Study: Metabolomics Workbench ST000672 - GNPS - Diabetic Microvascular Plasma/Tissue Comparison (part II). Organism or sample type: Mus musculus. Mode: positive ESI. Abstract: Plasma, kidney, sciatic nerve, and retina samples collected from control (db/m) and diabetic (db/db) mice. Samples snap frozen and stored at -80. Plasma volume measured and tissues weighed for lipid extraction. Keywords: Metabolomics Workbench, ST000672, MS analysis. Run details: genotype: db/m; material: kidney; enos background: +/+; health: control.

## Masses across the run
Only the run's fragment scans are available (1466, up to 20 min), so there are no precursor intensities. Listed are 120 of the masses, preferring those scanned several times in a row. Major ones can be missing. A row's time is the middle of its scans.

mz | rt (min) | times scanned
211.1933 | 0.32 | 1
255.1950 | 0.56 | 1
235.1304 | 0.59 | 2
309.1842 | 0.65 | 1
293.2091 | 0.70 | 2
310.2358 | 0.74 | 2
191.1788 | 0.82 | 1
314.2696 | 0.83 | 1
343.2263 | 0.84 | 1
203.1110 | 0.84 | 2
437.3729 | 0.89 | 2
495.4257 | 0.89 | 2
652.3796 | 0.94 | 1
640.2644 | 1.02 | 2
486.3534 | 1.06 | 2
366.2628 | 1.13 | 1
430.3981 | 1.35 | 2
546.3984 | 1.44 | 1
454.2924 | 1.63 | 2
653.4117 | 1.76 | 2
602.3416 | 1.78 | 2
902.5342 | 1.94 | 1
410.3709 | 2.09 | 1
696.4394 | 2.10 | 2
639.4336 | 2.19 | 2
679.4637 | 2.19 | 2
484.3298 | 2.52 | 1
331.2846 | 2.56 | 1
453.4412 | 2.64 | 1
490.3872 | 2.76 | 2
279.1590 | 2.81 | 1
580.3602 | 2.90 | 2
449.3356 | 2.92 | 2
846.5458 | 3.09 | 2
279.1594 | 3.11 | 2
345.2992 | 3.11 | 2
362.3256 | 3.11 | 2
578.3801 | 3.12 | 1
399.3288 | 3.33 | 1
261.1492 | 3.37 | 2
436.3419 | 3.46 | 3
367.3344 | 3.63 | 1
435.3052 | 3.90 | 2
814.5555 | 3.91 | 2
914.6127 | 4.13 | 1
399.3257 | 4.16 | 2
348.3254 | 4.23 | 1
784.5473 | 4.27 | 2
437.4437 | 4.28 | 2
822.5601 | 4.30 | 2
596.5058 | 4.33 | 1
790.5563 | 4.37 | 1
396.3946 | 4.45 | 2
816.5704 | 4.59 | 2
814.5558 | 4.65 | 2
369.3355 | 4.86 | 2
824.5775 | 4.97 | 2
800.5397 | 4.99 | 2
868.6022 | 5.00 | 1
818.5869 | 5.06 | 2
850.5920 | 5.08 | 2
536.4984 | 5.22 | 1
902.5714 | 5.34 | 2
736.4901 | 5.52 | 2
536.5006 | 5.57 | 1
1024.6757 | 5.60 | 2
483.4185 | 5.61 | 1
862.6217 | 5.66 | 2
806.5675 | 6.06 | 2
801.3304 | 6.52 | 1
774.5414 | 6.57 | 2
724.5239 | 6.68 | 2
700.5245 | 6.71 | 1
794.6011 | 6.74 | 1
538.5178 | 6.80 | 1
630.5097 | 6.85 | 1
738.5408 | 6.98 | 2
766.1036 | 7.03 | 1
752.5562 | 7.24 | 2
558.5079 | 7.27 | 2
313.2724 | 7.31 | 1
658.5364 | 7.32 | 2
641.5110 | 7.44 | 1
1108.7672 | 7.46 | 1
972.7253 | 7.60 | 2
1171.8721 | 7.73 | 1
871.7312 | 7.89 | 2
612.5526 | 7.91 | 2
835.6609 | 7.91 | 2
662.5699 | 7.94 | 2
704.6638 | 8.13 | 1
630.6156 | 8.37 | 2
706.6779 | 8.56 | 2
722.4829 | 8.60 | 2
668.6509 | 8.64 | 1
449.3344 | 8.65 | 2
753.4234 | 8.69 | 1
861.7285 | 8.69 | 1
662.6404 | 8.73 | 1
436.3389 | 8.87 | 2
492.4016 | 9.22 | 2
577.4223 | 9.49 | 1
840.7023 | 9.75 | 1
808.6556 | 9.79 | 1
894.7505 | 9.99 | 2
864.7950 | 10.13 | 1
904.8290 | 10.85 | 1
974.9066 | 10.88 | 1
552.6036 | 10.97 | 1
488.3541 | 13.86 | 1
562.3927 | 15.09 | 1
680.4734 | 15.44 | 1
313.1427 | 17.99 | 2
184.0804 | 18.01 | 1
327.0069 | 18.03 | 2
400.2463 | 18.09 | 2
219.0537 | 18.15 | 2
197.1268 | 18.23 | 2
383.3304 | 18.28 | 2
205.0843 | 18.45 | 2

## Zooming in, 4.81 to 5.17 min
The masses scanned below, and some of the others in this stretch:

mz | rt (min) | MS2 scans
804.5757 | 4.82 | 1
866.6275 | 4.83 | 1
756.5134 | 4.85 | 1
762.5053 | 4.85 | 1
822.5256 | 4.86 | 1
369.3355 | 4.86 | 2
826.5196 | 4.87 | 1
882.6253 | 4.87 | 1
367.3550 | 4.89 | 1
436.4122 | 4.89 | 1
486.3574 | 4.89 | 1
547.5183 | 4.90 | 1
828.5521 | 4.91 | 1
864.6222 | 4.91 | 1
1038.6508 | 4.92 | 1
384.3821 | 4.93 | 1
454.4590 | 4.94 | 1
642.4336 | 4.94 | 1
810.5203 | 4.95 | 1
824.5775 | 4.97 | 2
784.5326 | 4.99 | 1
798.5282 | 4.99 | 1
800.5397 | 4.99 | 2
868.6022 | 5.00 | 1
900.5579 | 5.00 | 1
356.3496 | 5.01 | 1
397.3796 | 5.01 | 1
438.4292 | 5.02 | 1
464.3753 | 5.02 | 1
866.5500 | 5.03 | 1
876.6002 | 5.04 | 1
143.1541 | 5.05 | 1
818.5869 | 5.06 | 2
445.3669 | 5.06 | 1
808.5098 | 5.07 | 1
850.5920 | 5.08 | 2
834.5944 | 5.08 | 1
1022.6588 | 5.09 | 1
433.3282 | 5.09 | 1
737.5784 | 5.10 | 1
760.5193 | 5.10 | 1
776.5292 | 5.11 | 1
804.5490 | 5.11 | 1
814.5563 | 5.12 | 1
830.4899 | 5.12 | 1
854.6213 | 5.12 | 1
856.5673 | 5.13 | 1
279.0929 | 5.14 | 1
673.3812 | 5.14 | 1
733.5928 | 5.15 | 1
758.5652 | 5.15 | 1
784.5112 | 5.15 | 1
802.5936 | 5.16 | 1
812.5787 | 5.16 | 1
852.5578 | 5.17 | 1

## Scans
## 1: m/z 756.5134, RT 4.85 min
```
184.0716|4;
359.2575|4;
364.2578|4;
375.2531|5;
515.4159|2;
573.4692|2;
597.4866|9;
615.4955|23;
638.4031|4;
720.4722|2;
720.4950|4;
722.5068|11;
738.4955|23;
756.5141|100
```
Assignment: Ion formula probably C41H75NO9P+. Confidence 0.76.
Peak assignments: 359.2575 C23H35O3+; 375.2531 C23H35O4+; 615.4955 C39H67O5+; 720.4950 C41H71NO7P+ (2 H2O lost); 756.5141 C41H75NO9P+ precursor

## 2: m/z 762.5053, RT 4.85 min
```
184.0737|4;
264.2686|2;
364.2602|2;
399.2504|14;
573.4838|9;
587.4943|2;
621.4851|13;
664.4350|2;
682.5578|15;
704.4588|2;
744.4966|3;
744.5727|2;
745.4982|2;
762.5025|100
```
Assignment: Ion formula probably C43H73NO8P+.

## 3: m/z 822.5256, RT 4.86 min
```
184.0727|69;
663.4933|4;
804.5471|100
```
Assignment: Ion formula probably C43H78NNaO10P+. Another ion of the same compound would help confirm this.

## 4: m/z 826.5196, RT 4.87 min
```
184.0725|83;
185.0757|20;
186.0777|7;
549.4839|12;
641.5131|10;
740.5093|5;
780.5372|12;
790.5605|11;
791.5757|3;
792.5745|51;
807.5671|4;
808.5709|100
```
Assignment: Ion C44H77NO11P+, likely [M+H]+ of C44H76NO11P; structure open.

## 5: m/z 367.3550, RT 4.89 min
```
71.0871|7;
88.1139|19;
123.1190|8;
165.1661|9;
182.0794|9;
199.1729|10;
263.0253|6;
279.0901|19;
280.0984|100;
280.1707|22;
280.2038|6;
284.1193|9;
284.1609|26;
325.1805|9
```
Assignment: Ion formula probably C24H47O2+. Another ion of the same compound would help confirm this.

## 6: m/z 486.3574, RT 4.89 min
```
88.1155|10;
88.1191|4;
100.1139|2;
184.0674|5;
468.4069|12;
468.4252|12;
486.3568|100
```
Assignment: Ion formula probably C28H49NNaO4+. Another ion of the same compound would help confirm this.

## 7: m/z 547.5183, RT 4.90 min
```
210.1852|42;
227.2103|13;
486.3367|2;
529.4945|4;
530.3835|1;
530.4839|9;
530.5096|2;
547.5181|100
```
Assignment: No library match. Candidate ion formulas, none certain: C35H67N2O2+, score 0.77. Under C35H67N2O2+: fragment formulas: 227.2103 C13H27N2O+, 210.1852 C13H24NO+.

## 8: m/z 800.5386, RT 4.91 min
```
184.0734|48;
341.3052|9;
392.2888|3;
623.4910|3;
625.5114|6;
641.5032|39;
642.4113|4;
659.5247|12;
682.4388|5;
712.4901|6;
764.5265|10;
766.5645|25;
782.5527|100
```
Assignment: Ion formula probably C43H79NO10P+. A better scan would help confirm this.

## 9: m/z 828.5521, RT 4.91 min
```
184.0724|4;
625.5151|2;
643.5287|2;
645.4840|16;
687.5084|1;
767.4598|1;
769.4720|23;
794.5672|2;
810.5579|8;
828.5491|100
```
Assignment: Ion formula probably C41H81NO13P+. The selected precursor is its M+2 isotope peak. Confidence 0.56.

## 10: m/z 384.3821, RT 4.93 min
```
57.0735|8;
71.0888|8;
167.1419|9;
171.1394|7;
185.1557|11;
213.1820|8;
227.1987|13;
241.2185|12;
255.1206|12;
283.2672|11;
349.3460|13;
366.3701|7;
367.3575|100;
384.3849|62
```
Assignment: The ion is C24H50NO2+. A better scan would help confirm this. Confidence 0.93.
Peak assignments: 167.1419 C11H19O+; 171.1394 C10H19O2+; 349.3460 C24H45O+ (H2O + NH3 lost); 367.3575 C24H47O2+ (NH3 lost); 384.3849 C24H50NO2+ precursor

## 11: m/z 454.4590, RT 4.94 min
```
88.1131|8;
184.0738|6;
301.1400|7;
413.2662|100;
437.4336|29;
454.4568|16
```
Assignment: Ion formula probably C29H60NO2+. Much of the strong signal is not assigned to this ion.

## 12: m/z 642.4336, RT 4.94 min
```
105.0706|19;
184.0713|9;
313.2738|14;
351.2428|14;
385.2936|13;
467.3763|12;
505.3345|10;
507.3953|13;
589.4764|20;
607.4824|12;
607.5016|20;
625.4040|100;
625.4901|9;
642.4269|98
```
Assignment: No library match. Formula: undetermined. Low-mass fragments fit 105.0706 C8H9+.

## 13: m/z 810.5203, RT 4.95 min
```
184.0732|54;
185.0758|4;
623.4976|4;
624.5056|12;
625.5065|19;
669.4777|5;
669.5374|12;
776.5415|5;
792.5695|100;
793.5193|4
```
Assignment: Ion formula probably C44H75NO10P+. The selected precursor is its M+2 isotope peak.

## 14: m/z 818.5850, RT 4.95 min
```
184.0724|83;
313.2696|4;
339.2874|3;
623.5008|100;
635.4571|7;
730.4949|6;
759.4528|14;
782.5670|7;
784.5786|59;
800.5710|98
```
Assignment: Tentatively the lipid PC 36:2;O2 (C44H84NO10P, [M+H]+). A better scan would help confirm this. Confidence 0.66.
Peak assignments: 782.5670 C44H81NO8P+ (2 H2O lost)

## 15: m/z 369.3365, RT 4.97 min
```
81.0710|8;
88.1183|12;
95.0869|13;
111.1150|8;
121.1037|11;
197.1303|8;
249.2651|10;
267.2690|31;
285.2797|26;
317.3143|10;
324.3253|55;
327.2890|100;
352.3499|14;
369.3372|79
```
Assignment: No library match. Formula: undetermined. Low-mass fragments fit 95.0869 C7H11+, 81.0710 C6H9+.

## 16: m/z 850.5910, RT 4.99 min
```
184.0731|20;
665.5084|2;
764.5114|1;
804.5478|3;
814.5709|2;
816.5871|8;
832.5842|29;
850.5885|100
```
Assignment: Likely the lipid PC 40:6;O (C48H84NO9P, [M+H]+). A better scan would help confirm this. Confidence 0.79.
Peak assignments: 665.5084 C36H74O8P+; 804.5478 C46H79NO8P+ (C2H6O lost); 814.5709 C48H81NO7P+ (2 H2O lost); 832.5842 C48H83NO8P+ (H2O lost); 850.5885 C48H85NO9P+ precursor

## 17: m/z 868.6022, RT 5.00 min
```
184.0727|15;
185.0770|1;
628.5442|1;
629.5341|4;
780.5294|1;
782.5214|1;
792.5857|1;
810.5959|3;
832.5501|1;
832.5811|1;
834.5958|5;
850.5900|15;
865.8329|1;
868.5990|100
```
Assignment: Tentatively the lipid PC 40:5;O2 (C48H86NO10P, [M+H]+). Confidence 0.58.
Peak assignments: 628.5442 C37H75NO4P+; 629.5341 C37H73O7+; 780.5294 C47H75NO6P+; 792.5857 C46H83NO7P+ (C2H4O3 lost); 810.5959 C46H85NO8P+ (C2H2O2 lost); 832.5811 C48H83NO8P+ (2 H2O lost); 850.5900 C48H85NO9P+ (H2O lost); 868.5990 C48H87NO10P+ precursor

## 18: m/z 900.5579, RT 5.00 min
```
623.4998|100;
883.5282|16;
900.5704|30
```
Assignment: Ion C47H83NO13P+, likely [M+NH4]+ of C47H79O13P; structure open. Confidence 0.90.
Peak assignments: 883.5282 C47H80O13P+ (NH3 lost); 900.5704 C47H83NO13P+ precursor

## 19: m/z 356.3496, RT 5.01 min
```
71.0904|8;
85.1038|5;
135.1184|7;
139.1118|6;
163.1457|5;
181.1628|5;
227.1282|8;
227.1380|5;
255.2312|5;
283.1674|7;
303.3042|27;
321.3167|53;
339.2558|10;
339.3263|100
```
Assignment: Likely the lipid FA 22:1 (C22H42O2, [M+NH4]+). A better scan would help confirm this. Confidence 0.80.
Peak assignments: 139.1118 C9H15O+; 255.2312 C16H31O2+; 303.3042 C22H39+ (2 H2O + NH3 lost); 321.3167 C22H41O+ (H2O + NH3 lost); 339.3263 C22H43O2+ (NH3 lost)

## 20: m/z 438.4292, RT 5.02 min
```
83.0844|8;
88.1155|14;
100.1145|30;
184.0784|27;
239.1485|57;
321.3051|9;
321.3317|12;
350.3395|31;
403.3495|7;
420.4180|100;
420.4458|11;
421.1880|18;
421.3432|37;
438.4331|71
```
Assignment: Ion formula probably C28H56NO2+.

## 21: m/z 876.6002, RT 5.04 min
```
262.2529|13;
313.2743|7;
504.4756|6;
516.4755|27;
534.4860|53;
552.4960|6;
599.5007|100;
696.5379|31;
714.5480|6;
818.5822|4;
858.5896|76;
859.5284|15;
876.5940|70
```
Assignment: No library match. Formula: undetermined. Losses from the precursor: H2O to 858.5896, C6H12O6 to 696.5379.

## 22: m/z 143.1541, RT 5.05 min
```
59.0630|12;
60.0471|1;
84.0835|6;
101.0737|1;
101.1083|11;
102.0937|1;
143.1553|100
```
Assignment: Ion C8H19N2+, likely [M+H]+ of C8H18N2; structure open.

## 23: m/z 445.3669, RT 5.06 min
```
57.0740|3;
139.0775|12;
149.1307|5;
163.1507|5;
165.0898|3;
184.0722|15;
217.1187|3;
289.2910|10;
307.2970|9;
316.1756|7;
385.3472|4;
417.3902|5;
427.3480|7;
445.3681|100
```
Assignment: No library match. Formula: undetermined. Losses from the precursor: C2H4O2 to 385.3472.

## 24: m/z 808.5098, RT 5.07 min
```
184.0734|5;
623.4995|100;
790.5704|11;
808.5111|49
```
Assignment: [M+H]+ of PS 38:6, C44H74NO10P (rule-based lipid annotation). Sum composition; the individual chains are not resolved.

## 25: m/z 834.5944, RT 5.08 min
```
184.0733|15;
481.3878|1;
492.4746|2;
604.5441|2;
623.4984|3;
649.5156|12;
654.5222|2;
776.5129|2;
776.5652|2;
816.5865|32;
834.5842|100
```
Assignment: Ion C48H85NO8P+, likely [M+H]+ of C48H84NO8P; structure open. A better scan would help confirm this. Confidence 0.78.
Peak assignments: 492.4746 C32H62NO2+; 776.5652 C45H79NO7P+ (C3H6O lost); 816.5865 C48H83NO7P+ (H2O lost)

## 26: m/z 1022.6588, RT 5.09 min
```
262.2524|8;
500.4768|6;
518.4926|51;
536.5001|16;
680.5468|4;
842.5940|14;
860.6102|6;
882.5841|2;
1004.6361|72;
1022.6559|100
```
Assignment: Tentatively CCCCCCCCCC=CCCC=CC(O)C(COC1OC(CO)C(OC2OC(CO)C(OC3OC(CO)C(O)C(O)C3O)C(O)C2O)C(O)C1O)NC(=O)CCCCCCCCCCCCCCC or a related isomer (C52H95NO18, [M+H]+). Confidence 0.53. Likely class: Sphingolipids.
Ranked candidates for C52H95NO18 [M+H]+: CCCCCCCCCC=CCCC=CC(O)C(COC1OC(CO)C(OC2OC(CO)C(OC3OC(CO)C(O)C(O)C3O)C(O)C2O)C(O)C1O)NC(=O)CCCCCCCCCCCCCCC (0.31); CCCCCCCCCCCCCCCCCCCCCCCC=CCCC=CC(O)C(COC1OC(CO)C(OC2OC(CO)C(OC3OC(CO)C(O)C(O)C3O)C(O)C2O)C(O)C1O)NC(C)=O (0.05); CCCCCCCCCCCCCCCCCCCCCCC=CCCC=CC(O)C(COC1OC(CO)C(OC2OC(CO)C(OC3OC(CO)C(O)C(O)C3O)C(O)C2O)C(O)C1O)NC(=O)CC (0.04); not listed (0.60)
Peak assignments: 262.2524 C18H32N+; 518.4926 C34H64NO2+; 680.5468 C40H74NO7+; 842.5940 C46H84NO12+; 860.6102 C46H86NO13+; 1022.6559 C52H96NO18+ precursor

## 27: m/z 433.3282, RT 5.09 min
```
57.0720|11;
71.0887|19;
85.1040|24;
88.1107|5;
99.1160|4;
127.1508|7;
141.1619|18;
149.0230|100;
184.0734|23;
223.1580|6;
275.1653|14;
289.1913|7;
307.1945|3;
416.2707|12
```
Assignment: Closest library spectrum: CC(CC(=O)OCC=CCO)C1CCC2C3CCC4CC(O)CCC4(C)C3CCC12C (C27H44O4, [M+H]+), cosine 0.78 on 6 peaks; too weak to name it. Candidate ion formulas, none certain: C27H45O4+, score 0.17.

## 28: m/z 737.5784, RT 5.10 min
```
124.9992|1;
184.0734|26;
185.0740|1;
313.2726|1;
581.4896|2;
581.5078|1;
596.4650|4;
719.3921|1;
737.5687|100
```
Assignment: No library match. Candidate ion formulas, none certain: C39H82N2O8P+, score 0.16.

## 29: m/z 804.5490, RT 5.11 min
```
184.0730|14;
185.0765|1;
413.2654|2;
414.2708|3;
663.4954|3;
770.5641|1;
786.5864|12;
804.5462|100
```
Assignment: Ion formula probably C44H80NNaO8P+. Confidence 0.75.

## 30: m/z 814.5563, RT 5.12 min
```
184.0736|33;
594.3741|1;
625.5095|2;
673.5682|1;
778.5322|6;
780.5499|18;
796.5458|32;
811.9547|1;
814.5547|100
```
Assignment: Ion formula probably C44H81NO10P+. Confidence 0.83.
Peak assignments: 778.5322 C44H77NO8P+ (2 H2O lost); 796.5458 C44H79NO9P+ (H2O lost); 814.5547 C44H81NO10P+ precursor

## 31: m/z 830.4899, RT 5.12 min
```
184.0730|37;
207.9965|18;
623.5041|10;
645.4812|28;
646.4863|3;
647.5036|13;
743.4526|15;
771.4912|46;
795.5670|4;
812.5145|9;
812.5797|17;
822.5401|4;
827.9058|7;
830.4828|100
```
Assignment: Comes out with scan 24, and together they fit one molecule, C44H74NO10P, as [M+H]+ there and [M+Na]+ here. So this ion is probably C44H74NNaO10P+.
Peak assignments: 771.4912 C43H73NaO8P+ (CHNO2 lost)

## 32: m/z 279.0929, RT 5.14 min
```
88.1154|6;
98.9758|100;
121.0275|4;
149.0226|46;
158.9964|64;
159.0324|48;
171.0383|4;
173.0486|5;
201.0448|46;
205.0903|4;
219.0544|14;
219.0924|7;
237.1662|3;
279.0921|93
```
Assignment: The ion is C18H16OP+. Much of the strong signal is not assigned to this ion.

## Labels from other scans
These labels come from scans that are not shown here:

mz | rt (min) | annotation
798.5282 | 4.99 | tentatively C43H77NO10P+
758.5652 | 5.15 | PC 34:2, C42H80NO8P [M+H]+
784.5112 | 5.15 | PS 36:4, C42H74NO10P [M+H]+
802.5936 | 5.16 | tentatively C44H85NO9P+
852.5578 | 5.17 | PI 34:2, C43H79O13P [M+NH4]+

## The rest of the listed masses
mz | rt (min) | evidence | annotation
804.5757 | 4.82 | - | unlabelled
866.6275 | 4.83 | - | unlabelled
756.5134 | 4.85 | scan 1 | tentatively C41H75NO9P+
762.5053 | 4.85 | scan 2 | tentatively C43H73NO8P+
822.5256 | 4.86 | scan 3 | tentatively C43H78NNaO10P+
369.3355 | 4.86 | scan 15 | unlabelled
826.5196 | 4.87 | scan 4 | probably C44H76NO11P [M+H]+
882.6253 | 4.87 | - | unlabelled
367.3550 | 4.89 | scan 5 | tentatively C24H47O2+
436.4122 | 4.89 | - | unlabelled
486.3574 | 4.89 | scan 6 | tentatively C28H49NNaO4+
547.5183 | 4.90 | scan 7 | unlabelled
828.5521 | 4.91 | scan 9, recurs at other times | perhaps an isotope peak of C41H81NO13P+ (perhaps background, or a peak's tail)
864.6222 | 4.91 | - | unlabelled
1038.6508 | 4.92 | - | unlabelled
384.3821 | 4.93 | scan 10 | probably C24H50NO2+
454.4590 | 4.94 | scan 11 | tentatively C29H60NO2+ (the spectrum may be mixed)
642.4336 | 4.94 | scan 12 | unlabelled
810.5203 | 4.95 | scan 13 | perhaps an isotope peak of C44H75NO10P+
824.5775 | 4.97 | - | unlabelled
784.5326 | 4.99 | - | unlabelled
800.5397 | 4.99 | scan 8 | tentatively C43H79NO10P+
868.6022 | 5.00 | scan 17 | tentatively PC 40:5;O2, C48H86NO10P [M+H]+
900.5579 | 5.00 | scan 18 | probably C47H79O13P [M+NH4]+
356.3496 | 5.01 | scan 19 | likely FA 22:1, C22H42O2 [M+NH4]+
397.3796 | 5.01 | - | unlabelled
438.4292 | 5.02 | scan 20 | tentatively C28H56NO2+
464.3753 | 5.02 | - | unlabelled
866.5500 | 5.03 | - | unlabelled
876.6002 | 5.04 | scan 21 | unlabelled
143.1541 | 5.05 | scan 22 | probably C8H18N2 [M+H]+
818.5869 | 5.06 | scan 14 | tentatively PC 36:2;O2, C44H84NO10P [M+H]+
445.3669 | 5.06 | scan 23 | unlabelled
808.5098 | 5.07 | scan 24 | PS 38:6, C44H74NO10P [M+H]+
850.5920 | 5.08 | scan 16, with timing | likely PC 40:6;O, C48H84NO9P [M+H]+, though it may just be [M+H-H2O]+ of the molecule that gives 868.6022 (tentatively PC 40:5;O2)
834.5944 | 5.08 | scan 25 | probably C48H84NO8P [M+H]+
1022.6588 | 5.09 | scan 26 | tentatively CCCCCCCCCC=CCCC=CC(O)C(COC1OC(CO)C(OC2OC(CO)C(OC3OC(CO)C(O)C(O)C3O)C(O)C2O)C(O)C1O)NC(=O)CCCCCCCCCCCCCCC or an isomer, C52H95NO18 [M+H]+
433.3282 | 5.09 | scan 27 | unlabelled
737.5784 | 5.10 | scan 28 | unlabelled
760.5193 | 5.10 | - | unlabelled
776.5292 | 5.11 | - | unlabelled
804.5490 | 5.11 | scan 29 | tentatively C44H80NNaO8P+
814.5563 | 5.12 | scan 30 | tentatively C44H81NO10P+
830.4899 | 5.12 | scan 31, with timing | probably [M+Na]+ of the molecule that gives 808.5098 (PS 38:6)
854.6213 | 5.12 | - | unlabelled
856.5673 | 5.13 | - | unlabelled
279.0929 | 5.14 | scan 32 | probably C18H16OP+ (the spectrum may be mixed)
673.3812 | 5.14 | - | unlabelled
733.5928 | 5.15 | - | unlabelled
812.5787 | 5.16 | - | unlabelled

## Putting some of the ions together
- At 5.07 min, 2 masses probably come from one molecule, PS 38:6 (C44H74NO10P): 808.5098 [M+H]+ and 830.4899 [M+Na]+.